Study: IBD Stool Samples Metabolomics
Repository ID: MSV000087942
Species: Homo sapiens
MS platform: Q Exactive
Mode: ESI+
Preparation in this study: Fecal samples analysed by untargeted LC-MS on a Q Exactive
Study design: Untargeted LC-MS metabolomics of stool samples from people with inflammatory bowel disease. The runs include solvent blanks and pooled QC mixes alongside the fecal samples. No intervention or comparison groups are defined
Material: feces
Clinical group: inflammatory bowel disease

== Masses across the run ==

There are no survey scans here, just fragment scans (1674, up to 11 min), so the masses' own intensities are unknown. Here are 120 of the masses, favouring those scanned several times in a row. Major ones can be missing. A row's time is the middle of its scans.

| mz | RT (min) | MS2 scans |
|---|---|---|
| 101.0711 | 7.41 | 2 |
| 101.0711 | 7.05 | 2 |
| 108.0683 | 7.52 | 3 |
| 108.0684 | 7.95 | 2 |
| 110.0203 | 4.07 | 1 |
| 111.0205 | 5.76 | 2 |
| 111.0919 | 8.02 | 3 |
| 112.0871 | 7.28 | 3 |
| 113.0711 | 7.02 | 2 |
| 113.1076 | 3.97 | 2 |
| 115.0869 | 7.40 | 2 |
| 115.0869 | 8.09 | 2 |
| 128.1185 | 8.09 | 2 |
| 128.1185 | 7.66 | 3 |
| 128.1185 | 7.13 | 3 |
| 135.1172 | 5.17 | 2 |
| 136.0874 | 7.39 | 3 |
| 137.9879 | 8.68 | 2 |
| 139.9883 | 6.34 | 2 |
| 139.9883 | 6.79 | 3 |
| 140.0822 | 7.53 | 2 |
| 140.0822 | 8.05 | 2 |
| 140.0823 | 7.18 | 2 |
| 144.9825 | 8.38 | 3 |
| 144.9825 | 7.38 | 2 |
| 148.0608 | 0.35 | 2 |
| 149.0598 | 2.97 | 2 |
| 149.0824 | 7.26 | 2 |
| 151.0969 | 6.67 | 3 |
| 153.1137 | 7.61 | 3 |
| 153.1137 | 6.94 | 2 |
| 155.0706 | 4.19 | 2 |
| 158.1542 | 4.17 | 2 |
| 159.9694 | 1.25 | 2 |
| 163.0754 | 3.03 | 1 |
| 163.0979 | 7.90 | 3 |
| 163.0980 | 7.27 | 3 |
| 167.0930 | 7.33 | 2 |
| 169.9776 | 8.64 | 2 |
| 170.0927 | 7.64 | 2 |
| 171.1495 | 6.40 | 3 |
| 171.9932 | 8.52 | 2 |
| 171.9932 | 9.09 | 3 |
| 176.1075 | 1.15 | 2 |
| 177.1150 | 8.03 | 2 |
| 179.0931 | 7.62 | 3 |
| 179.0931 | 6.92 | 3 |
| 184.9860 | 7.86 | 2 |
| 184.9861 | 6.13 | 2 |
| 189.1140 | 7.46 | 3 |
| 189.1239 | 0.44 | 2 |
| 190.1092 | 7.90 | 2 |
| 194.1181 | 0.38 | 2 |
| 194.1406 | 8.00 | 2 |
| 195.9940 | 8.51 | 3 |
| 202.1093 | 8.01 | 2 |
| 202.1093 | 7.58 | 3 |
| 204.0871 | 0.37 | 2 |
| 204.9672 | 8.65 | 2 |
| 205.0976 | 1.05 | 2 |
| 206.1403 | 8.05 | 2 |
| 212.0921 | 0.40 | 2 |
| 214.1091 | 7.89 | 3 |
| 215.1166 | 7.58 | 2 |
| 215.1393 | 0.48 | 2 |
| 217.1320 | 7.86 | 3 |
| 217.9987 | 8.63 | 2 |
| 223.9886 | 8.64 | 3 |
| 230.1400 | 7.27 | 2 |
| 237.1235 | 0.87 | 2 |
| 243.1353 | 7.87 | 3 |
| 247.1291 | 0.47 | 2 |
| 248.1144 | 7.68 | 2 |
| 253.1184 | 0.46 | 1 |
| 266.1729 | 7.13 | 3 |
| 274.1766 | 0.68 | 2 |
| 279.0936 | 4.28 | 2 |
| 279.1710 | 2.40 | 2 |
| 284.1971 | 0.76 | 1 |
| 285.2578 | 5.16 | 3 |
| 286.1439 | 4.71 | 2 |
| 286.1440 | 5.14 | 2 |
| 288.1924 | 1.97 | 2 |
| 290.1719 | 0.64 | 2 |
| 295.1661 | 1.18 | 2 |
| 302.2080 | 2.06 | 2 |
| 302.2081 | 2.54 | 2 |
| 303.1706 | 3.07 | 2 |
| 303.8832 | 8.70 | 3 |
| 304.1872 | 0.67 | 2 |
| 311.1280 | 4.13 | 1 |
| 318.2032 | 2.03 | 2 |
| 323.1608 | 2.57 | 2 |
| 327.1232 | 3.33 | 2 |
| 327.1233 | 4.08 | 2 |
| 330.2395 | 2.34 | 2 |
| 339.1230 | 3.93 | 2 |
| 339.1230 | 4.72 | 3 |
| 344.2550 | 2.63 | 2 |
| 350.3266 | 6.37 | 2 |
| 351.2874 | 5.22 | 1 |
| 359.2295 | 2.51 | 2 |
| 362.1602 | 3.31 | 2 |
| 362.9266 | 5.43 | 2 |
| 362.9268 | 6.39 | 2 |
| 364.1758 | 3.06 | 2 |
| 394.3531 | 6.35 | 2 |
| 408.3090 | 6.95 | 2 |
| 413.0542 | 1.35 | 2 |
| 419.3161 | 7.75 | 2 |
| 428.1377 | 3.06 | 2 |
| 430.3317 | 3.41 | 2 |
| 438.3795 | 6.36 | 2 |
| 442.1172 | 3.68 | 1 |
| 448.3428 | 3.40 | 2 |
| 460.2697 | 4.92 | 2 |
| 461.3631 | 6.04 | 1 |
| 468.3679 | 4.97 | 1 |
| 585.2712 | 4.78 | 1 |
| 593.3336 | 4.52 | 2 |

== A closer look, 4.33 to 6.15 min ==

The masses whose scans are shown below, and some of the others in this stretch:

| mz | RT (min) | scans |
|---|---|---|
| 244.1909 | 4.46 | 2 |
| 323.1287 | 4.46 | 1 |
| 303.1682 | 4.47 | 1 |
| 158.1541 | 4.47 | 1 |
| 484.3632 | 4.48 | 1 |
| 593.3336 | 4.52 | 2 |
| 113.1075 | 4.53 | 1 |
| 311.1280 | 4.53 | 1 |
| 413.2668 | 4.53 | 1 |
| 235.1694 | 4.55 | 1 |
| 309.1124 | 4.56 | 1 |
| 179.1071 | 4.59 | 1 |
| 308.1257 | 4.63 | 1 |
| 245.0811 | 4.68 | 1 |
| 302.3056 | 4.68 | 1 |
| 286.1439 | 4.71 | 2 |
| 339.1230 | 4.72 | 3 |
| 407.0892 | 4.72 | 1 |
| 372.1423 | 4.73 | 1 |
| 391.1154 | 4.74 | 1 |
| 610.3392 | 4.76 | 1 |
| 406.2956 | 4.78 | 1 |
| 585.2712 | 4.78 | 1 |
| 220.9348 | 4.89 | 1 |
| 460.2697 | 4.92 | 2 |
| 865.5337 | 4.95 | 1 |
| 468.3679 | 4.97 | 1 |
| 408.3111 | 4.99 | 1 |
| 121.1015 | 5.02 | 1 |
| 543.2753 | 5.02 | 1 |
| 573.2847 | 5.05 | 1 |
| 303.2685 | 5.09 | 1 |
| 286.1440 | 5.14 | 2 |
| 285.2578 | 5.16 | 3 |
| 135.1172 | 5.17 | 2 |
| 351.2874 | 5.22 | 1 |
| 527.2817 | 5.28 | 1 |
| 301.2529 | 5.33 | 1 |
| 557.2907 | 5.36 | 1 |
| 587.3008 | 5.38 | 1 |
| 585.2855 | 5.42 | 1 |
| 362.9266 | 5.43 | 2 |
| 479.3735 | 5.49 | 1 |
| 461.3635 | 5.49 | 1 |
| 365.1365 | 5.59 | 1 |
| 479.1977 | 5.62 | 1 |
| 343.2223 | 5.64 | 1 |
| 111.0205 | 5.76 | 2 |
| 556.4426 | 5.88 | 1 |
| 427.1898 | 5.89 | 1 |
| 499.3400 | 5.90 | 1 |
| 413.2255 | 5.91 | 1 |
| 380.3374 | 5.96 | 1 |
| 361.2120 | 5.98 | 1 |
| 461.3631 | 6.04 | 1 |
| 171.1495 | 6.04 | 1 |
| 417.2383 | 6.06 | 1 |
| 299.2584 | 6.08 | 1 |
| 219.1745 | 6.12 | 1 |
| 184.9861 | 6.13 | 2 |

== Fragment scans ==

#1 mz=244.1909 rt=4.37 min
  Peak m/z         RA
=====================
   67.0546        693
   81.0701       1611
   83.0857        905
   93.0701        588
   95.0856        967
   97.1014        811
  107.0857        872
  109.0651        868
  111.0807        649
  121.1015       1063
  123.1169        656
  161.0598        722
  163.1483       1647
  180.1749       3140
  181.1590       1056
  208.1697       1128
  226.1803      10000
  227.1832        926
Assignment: C13H26NO3+; most likely C13H25NO3 as [M+H]+. No structure assigned. Likely class: Fatty Acyls.
Annotated peaks:
  67.0546 C5H7+
  81.0701 C6H9+
  83.0857 C6H11+
  93.0701 C7H9+
  95.0856 C7H11+
  97.1014 C7H13+
  107.0857 C8H11+
  109.0651 C7H9O+
  111.0807 C7H11O+
  121.1015 C9H13+
  123.1169 C9H15+
  163.1483 C12H19+
  180.1749 C12H22N+ loss of CH2O2 + H2O
  181.1590 C12H21O+ loss of CH5NO2
  208.1697 C13H22NO+ loss of 2 H2O
  226.1803 C13H24NO2+ loss of H2O
Candidates for C13H25NO3 [M+H]+, with the chance of each:
  13-amino-13-oxotridecanoic acid, NC(=O)CCCCCCCCCCCC(=O)O (in silico), p=21%
  other, p=79%

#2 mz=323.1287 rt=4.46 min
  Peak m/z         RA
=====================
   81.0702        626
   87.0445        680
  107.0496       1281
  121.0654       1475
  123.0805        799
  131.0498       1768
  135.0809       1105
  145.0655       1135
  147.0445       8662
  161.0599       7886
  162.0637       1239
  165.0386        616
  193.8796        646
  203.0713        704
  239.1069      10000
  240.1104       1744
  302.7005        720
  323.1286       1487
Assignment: C20H19O4+; most likely C20H18O4 as [M+H]+. No structure assigned. Likely class: Diarylheptanoids.
Annotated peaks:
  81.0702 C6H9+
  87.0445 C4H7O2+
  107.0496 C7H7O+
  121.0654 C8H9O+
  123.0805 C8H11O+
  131.0498 C9H7O+
  135.0809 C9H11O+
  145.0655 C10H9O+
  147.0445 C9H7O2+
  161.0599 C10H9O2+
  203.0713 C12H11O3+
  239.1069 C16H15O2+ loss of C4H4O2
  323.1286 C20H19O4+ (precursor)
Candidates for C20H18O4 [M+H]+, with the chance of each:
  COc1ccc(C=CC(=O)CC(=O)C=Cc2ccc(O)cc2)cc1, p=37%
  Cc1cc(C=CC(=O)CC(=O)C=Cc2ccc(O)cc2)ccc1O, p=12%
  COc1ccccc1C=CC(=O)CC(=O)C=Cc1ccc(O)cc1, p=4%
  other, p=47%

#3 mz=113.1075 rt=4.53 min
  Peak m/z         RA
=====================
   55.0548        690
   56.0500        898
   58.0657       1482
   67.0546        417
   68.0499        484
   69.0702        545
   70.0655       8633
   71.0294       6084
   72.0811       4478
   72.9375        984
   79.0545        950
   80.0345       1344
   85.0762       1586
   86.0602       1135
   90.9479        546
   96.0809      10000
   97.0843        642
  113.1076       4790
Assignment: Ion formula C6H13N2+; adduct and structure open.
Annotated peaks:
  55.0548 C4H7+ loss of C2H6N2
  56.0500 C3H6N+ loss of C3H7N
  58.0657 C3H8N+ loss of C3H5N
  67.0546 C5H7+ loss of CH6N2
  68.0499 C4H6N+ loss of C2H7N
  69.0702 C5H9+ loss of CH4N2
  70.0655 C4H8N+ loss of C2H5N
  72.0811 C4H10N+ loss of C2H3N
  85.0762 C4H9N2+ loss of C2H4
  96.0809 C6H10N+ loss of NH3
  113.1076 C6H13N2+ (precursor)

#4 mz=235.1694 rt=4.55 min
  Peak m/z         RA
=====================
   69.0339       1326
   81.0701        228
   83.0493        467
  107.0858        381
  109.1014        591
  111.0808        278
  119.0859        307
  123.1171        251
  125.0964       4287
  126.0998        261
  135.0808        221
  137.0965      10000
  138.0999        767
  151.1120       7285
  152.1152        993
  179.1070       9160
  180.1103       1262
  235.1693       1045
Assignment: Ion formula C15H23O2+; adduct and structure open.
Annotated peaks:
  69.0339 C4H5O+
  83.0493 C5H7O+
  109.1014 C8H13+
  125.0964 C8H13O+
  137.0965 C9H13O+ loss of C6H10O
  151.1120 C10H15O+ loss of C5H8O
  179.1070 C11H15O2+ loss of C4H8
  235.1693 C15H23O2+ (precursor)

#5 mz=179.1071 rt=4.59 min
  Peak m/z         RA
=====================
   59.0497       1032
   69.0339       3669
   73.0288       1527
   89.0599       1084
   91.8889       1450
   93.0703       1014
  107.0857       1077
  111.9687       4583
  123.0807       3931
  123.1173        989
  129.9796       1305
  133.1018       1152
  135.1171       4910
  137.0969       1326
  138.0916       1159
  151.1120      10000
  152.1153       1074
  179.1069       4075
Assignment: Ion formula C11H15O2+; adduct and structure open.
Annotated peaks:
  59.0497 C3H7O+
  69.0339 C4H5O+
  73.0288 C3H5O2+
  93.0703 C7H9+ loss of C4H6O2
  107.0857 C8H11+ loss of C3H4O2
  123.0807 C8H11O+ loss of C3H4O
  123.1173 C9H15+ loss of C2O2
  133.1018 C10H13+ loss of CH2O2
  135.1171 C10H15+ loss of CO2
  137.0969 C9H13O+ loss of C2H2O
  151.1120 C10H15O+ loss of CO
  179.1069 C11H15O2+ (precursor)

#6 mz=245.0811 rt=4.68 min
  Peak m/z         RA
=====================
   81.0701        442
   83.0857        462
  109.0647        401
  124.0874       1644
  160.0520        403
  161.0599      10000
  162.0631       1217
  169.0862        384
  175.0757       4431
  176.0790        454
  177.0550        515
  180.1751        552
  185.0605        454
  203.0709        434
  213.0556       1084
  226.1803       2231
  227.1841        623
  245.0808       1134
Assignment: Best formula C14H12O4 as [M+H]+; not identified further.
Annotated peaks:
  81.0701 C6H9+
  109.0647 C7H9O+
  161.0599 C10H9O2+ loss of C4H4O2
  175.0757 C11H11O2+ loss of C3H2O2
  177.0550 C10H9O3+ loss of C4H4O
  185.0605 C12H9O2+ loss of C2H4O2
  203.0709 C12H11O3+ loss of C2H2O
  213.0556 C13H9O3+ loss of CH4O
  245.0808 C14H13O4+ (precursor)

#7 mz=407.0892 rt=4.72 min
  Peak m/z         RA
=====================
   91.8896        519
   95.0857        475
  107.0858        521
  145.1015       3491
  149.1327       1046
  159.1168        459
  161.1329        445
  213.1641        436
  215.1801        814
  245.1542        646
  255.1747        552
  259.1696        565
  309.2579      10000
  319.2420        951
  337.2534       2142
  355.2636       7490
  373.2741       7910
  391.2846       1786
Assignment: Small ions: 149.1327 C11H17+, 145.1015 C11H13+, 107.0858 C8H11+.

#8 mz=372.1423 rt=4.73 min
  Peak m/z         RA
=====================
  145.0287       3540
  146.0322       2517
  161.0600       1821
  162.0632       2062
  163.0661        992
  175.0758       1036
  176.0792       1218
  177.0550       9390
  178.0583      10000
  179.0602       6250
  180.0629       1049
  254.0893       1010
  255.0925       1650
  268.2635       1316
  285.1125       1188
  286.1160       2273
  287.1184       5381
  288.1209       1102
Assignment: Unassigned.

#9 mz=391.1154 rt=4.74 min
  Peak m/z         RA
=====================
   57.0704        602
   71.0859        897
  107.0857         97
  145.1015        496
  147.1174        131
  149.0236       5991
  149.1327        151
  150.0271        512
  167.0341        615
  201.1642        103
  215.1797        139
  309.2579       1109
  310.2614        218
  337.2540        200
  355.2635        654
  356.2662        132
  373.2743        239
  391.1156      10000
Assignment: C21H20NaO6+; most likely C21H20O6 as [M+Na]+. No structure assigned.
Annotated peaks:
  57.0704 C4H9+
  71.0859 C5H11+
  145.1015 C11H13+
  149.0236 C8H5O3+
  167.0341 C8H7O4+
  391.1156 C21H20NaO6+ (precursor)

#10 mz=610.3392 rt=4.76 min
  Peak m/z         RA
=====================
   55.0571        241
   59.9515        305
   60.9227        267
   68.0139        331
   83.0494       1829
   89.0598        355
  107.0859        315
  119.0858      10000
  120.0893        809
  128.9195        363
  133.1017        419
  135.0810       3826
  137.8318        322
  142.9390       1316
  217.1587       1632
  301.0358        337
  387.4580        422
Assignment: Small ions: 135.0810 C9H11O+, 119.0858 C9H11+, 83.0494 C5H7O+. Candidate ion formulas, none certain: C35H48NO8+, score 0.20.

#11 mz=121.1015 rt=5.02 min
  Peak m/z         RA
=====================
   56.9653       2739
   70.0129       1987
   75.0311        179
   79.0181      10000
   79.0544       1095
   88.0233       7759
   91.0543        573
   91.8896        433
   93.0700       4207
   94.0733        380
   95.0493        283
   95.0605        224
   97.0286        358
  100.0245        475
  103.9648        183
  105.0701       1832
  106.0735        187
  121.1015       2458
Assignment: Tentative composition C9H13+. May be an in-source fragment. Much of the strong signal is not assigned to this ion.

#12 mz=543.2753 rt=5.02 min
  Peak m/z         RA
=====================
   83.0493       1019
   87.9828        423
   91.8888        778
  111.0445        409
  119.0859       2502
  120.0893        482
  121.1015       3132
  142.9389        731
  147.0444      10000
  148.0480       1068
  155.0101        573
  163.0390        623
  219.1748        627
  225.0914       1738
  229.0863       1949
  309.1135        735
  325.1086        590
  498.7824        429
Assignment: Likely Didemethoxybisabolocurcumin Ether, CC(C)=CC(=O)CC(C)C1CC(O)C(C)=CC1Oc1ccc(C=CC(O)=CC(=O)C=Cc2ccc(O)cc2)cc1 (C34H38O6, [M+H]+). Likely class: Diarylheptanoids.
Annotated peaks:
  83.0493 C5H7O+ from *C(=O)C=C(C)C
  111.0445 C6H7O2+
  119.0859 C9H11+
  121.1015 C9H13+
  147.0444 C9H7O2+ coumaroyl acylium
  163.0390 C9H7O3+
  219.1748 C15H23O+
  225.0914 C15H13O2+
  229.0863 C14H13O3+
  309.1135 C19H17O4+ from *Oc1ccc(C=CC(O)=CC(=O)C=Cc2ccc(O)cc2)cc1
  325.1086 C19H17O5+
Candidates for C34H38O6 [M+H]+, with the chance of each:
  Didemethoxybisabolocurcumin Ether, CC(C)=CC(=O)CC(C)C1CC(O)C(C)=CC1Oc1ccc(C=CC(O)=CC(=O)C=Cc2ccc(O)cc2)cc1, p=72%
  other, p=28%

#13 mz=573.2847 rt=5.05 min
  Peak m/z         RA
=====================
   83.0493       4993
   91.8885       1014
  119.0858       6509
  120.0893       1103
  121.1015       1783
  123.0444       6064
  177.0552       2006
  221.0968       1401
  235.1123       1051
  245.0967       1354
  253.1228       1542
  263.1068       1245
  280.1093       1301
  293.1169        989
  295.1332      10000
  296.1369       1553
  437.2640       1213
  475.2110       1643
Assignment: Small ions: 123.0444 C7H7O2+, 121.1015 C9H13+, 119.0858 C9H11+, 83.0493 C5H7O+.

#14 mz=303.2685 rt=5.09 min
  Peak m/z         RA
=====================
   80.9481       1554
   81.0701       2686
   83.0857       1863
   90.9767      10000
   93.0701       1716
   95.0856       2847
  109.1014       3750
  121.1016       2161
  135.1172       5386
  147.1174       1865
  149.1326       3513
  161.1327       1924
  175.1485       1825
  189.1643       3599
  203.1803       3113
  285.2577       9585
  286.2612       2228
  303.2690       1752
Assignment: Ion formula C21H35O+; adduct and structure open.
Annotated peaks:
  81.0701 C6H9+
  83.0857 C6H11+
  93.0701 C7H9+
  95.0856 C7H11+
  109.1014 C8H13+
  121.1016 C9H13+
  135.1172 C10H15+
  147.1174 C11H15+
  149.1326 C11H17+
  161.1327 C12H17+
  175.1485 C13H19+
  189.1643 C14H21+
  203.1803 C15H23+
  285.2577 C21H33+ loss of H2O
  303.2690 C21H35O+ (precursor)
Candidates, with the chance of each:
  pregnanediol, CC(O)C1CCC2C3CCC4CC(O)CCC4(C)C3CCC12C as [M+H-H2O]+, p=11%
  5alpha-Pregnan-20-one, CC(=O)C1CCC2C3CCC4CCCCC4(C)C3CCC12C as [M+H]+, p=8%
  CC12CCCCC1=CCC1C2CCC2(C)C(CCO)CCC12 as [M+H]+, p=6%
  3beta-Hydroxypregn-5-ene, CCC1CCC2C3CC=C4CC(O)CCC4(C)C3CCC12C as [M+H]+, p=4%
  other, p=71%

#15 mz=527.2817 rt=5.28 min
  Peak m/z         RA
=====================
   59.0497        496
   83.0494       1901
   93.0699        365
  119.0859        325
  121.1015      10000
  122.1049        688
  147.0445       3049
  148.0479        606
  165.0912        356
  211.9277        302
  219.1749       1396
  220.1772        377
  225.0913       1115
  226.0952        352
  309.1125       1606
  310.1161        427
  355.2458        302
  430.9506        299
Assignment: C34H39O5+; most likely C34H38O5 as [M+H]+. No structure assigned. Likely class: Diarylheptanoids.
Annotated peaks:
  59.0497 C3H7O+
  83.0494 C5H7O+
  121.1015 C9H13+
  147.0445 C9H7O2+
  219.1749 C15H23O+
  225.0913 C15H13O2+
  309.1125 C19H17O4+

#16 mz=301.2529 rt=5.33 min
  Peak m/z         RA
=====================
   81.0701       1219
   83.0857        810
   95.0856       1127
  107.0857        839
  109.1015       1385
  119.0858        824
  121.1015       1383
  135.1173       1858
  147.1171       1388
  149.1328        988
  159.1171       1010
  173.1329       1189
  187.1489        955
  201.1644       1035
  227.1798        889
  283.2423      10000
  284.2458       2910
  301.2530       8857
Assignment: Ion formula C21H33O+; adduct and structure open. Likely class: Steroids and steroid derivatives.
Annotated peaks:
  81.0701 C6H9+
  83.0857 C6H11+
  95.0856 C7H11+
  107.0857 C8H11+
  109.1015 C8H13+
  119.0858 C9H11+
  121.1015 C9H13+
  135.1173 C10H15+
  147.1171 C11H15+
  149.1328 C11H17+
  159.1171 C12H15+
  173.1329 C13H17+
  187.1489 C14H19+
  201.1644 C15H21+
  227.1798 C17H23+ loss of C4H10O
  283.2423 C21H31+ loss of H2O
  301.2530 C21H33O+ (precursor)

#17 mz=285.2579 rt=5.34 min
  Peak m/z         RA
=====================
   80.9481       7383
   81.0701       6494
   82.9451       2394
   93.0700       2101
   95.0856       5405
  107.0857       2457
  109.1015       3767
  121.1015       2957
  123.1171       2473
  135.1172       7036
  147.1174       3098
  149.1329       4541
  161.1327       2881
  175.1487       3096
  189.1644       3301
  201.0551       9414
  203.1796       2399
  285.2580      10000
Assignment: Ion formula C21H33+; adduct and structure open. A better scan would help confirm this.
Annotated peaks:
  81.0701 C6H9+
  93.0700 C7H9+
  95.0856 C7H11+
  107.0857 C8H11+
  109.1015 C8H13+
  121.1015 C9H13+
  123.1171 C9H15+
  135.1172 C10H15+
  147.1174 C11H15+
  149.1329 C11H17+
  161.1327 C12H17+
  175.1487 C13H19+
  189.1644 C14H21+ loss of C7H12
  203.1796 C15H23+ loss of C6H10
  285.2580 C21H33+ (precursor)

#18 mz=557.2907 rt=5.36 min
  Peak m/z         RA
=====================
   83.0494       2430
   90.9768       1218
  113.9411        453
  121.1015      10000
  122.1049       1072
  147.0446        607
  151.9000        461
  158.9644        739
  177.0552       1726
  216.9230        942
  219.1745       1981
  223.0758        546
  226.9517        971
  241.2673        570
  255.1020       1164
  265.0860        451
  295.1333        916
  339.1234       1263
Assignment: Small ions: 121.1015 C9H13+, 83.0494 C5H7O+. Candidate ion formulas, none certain: C35H41O6+, score 0.43.

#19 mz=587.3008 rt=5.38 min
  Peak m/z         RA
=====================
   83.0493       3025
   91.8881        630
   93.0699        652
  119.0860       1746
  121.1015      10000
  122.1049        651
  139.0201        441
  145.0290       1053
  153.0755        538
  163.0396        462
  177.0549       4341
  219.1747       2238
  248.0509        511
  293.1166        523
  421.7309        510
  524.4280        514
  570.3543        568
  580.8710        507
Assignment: C36H43O7+; most likely C36H42O7 as [M+H]+. No structure assigned.
Annotated peaks:
  83.0493 C5H7O+
  93.0699 C7H9+
  119.0860 C9H11+
  121.1015 C9H13+
  145.0290 C9H5O2+
  153.0755 C5H13O5+
  163.0396 C9H7O3+
  177.0549 C10H9O3+
  219.1747 C15H23O+
Candidates for C36H42O7 [M+H]+, with the chance of each:
  COc1cc(C=CC(=O)C=C(O)C=Cc2ccc(OC3C=C(C)CCC3C(C)CC(=O)C=C(C)C)c(OC)c2)ccc1O (in silico), p=12%
  COc1cc(C=CC(O)=CC(=O)C2C3C=C(C)C(CC3C(C)CC(=O)C=C(C)C)C2c2ccc(O)c(OC)c2)ccc1O, p=3%
  other, p=85%

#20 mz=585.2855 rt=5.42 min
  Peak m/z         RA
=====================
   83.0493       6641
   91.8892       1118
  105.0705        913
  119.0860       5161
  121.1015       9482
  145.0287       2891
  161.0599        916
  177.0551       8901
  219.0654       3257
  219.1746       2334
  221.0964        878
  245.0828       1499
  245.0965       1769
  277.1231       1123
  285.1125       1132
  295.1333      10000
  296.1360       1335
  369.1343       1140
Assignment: C36H41O7+; most likely C36H40O7 as [M+H]+. No structure assigned. Likely class: Diarylheptanoids.
Annotated peaks:
  83.0493 C5H7O+
  105.0705 C8H9+
  119.0860 C9H11+
  121.1015 C9H13+
  145.0287 C9H5O2+
  161.0599 C10H9O2+
  177.0551 C10H9O3+
  219.0654 C12H11O4+
  219.1746 C15H23O+
  221.0964 C16H13O+
  245.0965 C18H13O+
  277.1231 C19H17O2+
  285.1125 C17H17O4+
  295.1333 C19H19O3+
  369.1343 C21H21O6+

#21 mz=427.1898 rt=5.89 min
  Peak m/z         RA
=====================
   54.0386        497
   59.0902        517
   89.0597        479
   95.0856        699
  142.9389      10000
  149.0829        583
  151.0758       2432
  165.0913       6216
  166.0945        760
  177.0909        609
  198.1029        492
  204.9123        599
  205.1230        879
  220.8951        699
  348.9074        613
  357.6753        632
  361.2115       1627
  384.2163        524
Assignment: Small ions: 151.0758 C9H11O2+, 149.0829 C7H9N4+, 95.0856 C7H11+.

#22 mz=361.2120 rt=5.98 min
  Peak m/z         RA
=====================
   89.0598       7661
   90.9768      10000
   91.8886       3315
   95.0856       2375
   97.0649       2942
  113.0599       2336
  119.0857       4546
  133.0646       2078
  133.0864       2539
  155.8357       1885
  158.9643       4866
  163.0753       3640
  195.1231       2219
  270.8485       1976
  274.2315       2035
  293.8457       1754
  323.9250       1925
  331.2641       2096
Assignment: Small ions: 133.0864 C6H13O3+, 133.0646 C9H9O+, 119.0857 C9H11+, 113.0599 C6H9O2+, 97.0649 C6H9O+, 95.0856 C7H11+, 89.0598 C4H9O2+. Possible markers: 133.0864 (polyethylene glycol unit), 89.0598 (polyethylene glycol unit).

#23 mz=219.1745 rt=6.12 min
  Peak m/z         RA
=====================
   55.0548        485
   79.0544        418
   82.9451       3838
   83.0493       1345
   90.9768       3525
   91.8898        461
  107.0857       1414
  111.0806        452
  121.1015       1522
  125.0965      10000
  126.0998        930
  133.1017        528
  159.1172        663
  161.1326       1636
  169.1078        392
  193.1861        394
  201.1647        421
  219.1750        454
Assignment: C15H23O+; most likely C15H22O as [M+H]+. No structure assigned.
Annotated peaks:
  55.0548 C4H7+
  79.0544 C6H7+
  83.0493 C5H7O+
  107.0857 C8H11+
  111.0806 C7H11O+
  121.1015 C9H13+ loss of C6H10O
  125.0965 C8H13O+ loss of C7H10
  133.1017 C10H13+ loss of C5H10O
  159.1172 C12H15+ loss of C3H8O
  161.1326 C12H17+ loss of C3H6O
  201.1647 C15H21+ loss of H2O
  219.1750 C15H23O+ (precursor)
Candidates for C15H22O [M+H]+, with the chance of each:
  Curlone, C=C1C=CC(C(C)CC(=O)C=C(C)C)CC1, p=27%
  other, p=73%

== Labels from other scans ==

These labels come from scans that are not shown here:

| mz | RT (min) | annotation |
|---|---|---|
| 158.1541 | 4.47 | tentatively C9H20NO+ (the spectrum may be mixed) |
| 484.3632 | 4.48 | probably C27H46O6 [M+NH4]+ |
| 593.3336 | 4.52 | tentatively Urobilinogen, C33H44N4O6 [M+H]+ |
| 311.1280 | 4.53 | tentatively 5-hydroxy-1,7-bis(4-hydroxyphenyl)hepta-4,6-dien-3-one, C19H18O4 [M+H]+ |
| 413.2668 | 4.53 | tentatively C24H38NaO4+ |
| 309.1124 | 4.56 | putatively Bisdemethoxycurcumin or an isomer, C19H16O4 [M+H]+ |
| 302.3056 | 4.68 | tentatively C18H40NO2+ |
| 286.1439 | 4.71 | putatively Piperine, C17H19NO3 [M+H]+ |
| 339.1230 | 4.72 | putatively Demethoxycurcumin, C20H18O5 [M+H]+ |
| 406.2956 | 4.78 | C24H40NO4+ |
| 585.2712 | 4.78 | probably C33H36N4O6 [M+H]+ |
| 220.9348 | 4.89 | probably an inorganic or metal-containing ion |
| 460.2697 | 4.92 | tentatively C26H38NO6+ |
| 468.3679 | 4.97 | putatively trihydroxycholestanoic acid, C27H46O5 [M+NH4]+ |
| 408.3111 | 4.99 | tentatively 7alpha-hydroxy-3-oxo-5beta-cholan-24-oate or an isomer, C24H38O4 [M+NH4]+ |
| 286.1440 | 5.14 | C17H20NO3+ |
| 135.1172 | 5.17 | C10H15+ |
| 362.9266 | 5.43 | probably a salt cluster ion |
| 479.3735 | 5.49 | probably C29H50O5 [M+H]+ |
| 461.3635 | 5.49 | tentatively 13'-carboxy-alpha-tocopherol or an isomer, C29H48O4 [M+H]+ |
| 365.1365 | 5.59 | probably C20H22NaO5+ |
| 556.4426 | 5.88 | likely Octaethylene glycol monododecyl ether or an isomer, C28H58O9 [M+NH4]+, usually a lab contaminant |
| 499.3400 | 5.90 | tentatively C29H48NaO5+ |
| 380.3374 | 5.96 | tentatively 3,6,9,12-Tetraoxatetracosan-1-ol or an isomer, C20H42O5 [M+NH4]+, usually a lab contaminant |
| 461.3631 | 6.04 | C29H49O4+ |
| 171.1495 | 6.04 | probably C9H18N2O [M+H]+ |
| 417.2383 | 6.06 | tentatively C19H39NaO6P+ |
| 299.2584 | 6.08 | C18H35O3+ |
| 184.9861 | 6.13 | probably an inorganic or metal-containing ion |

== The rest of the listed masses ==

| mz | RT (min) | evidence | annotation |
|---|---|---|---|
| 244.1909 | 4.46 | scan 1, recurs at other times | probably C13H25NO3 [M+H]+ (perhaps background, or a peak's tail) |
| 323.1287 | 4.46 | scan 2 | probably C20H18O4 [M+H]+ |
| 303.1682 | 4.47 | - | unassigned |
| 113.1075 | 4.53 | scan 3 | C6H13N2+ |
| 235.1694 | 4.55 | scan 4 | C15H23O2+ |
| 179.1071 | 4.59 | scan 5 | C11H15O2+ |
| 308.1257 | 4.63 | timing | probably [M+Na]+ of the molecule that gives 286.1439 (putatively Piperine) |
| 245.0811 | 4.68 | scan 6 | probably C14H12O4 [M+H]+ |
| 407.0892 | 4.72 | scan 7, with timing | probably [M+K]+ of the molecule that gives 391.1154 (C21H20O6) |
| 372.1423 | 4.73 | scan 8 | unassigned |
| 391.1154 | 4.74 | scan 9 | probably C21H20O6 [M+Na]+ |
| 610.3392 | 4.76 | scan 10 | unassigned |
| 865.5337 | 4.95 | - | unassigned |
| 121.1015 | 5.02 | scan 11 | tentatively C9H13+ (the spectrum may be mixed) |
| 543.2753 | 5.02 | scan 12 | likely Didemethoxybisabolocurcumin Ether, C34H38O6 [M+H]+ |
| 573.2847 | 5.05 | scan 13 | unassigned |
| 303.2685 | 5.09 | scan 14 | C21H35O+ |
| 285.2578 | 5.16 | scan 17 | probably C21H33+ |
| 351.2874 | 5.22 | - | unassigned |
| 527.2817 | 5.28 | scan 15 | probably C34H38O5 [M+H]+ |
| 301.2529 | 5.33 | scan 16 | C21H33O+ |
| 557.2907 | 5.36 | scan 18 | unassigned |
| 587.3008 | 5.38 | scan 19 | probably C36H42O7 [M+H]+ |
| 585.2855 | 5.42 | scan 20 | probably C36H40O7 [M+H]+ |
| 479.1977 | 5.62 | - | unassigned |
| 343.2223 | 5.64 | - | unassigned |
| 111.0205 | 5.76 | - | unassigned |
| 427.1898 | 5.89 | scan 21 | unassigned |
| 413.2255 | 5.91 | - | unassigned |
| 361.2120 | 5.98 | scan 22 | unassigned |
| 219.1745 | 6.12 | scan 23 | probably C15H22O [M+H]+ |

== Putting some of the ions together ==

- At 4.71 min, 2 masses probably come from one molecule, putatively Piperine (C17H19NO3): 286.1439 [M+H]+ and 308.1257 [M+Na]+.
- At 4.74 min, 2 masses probably come from one molecule, C21H20O6: 391.1154 [M+Na]+ and 407.0892 [M+K]+.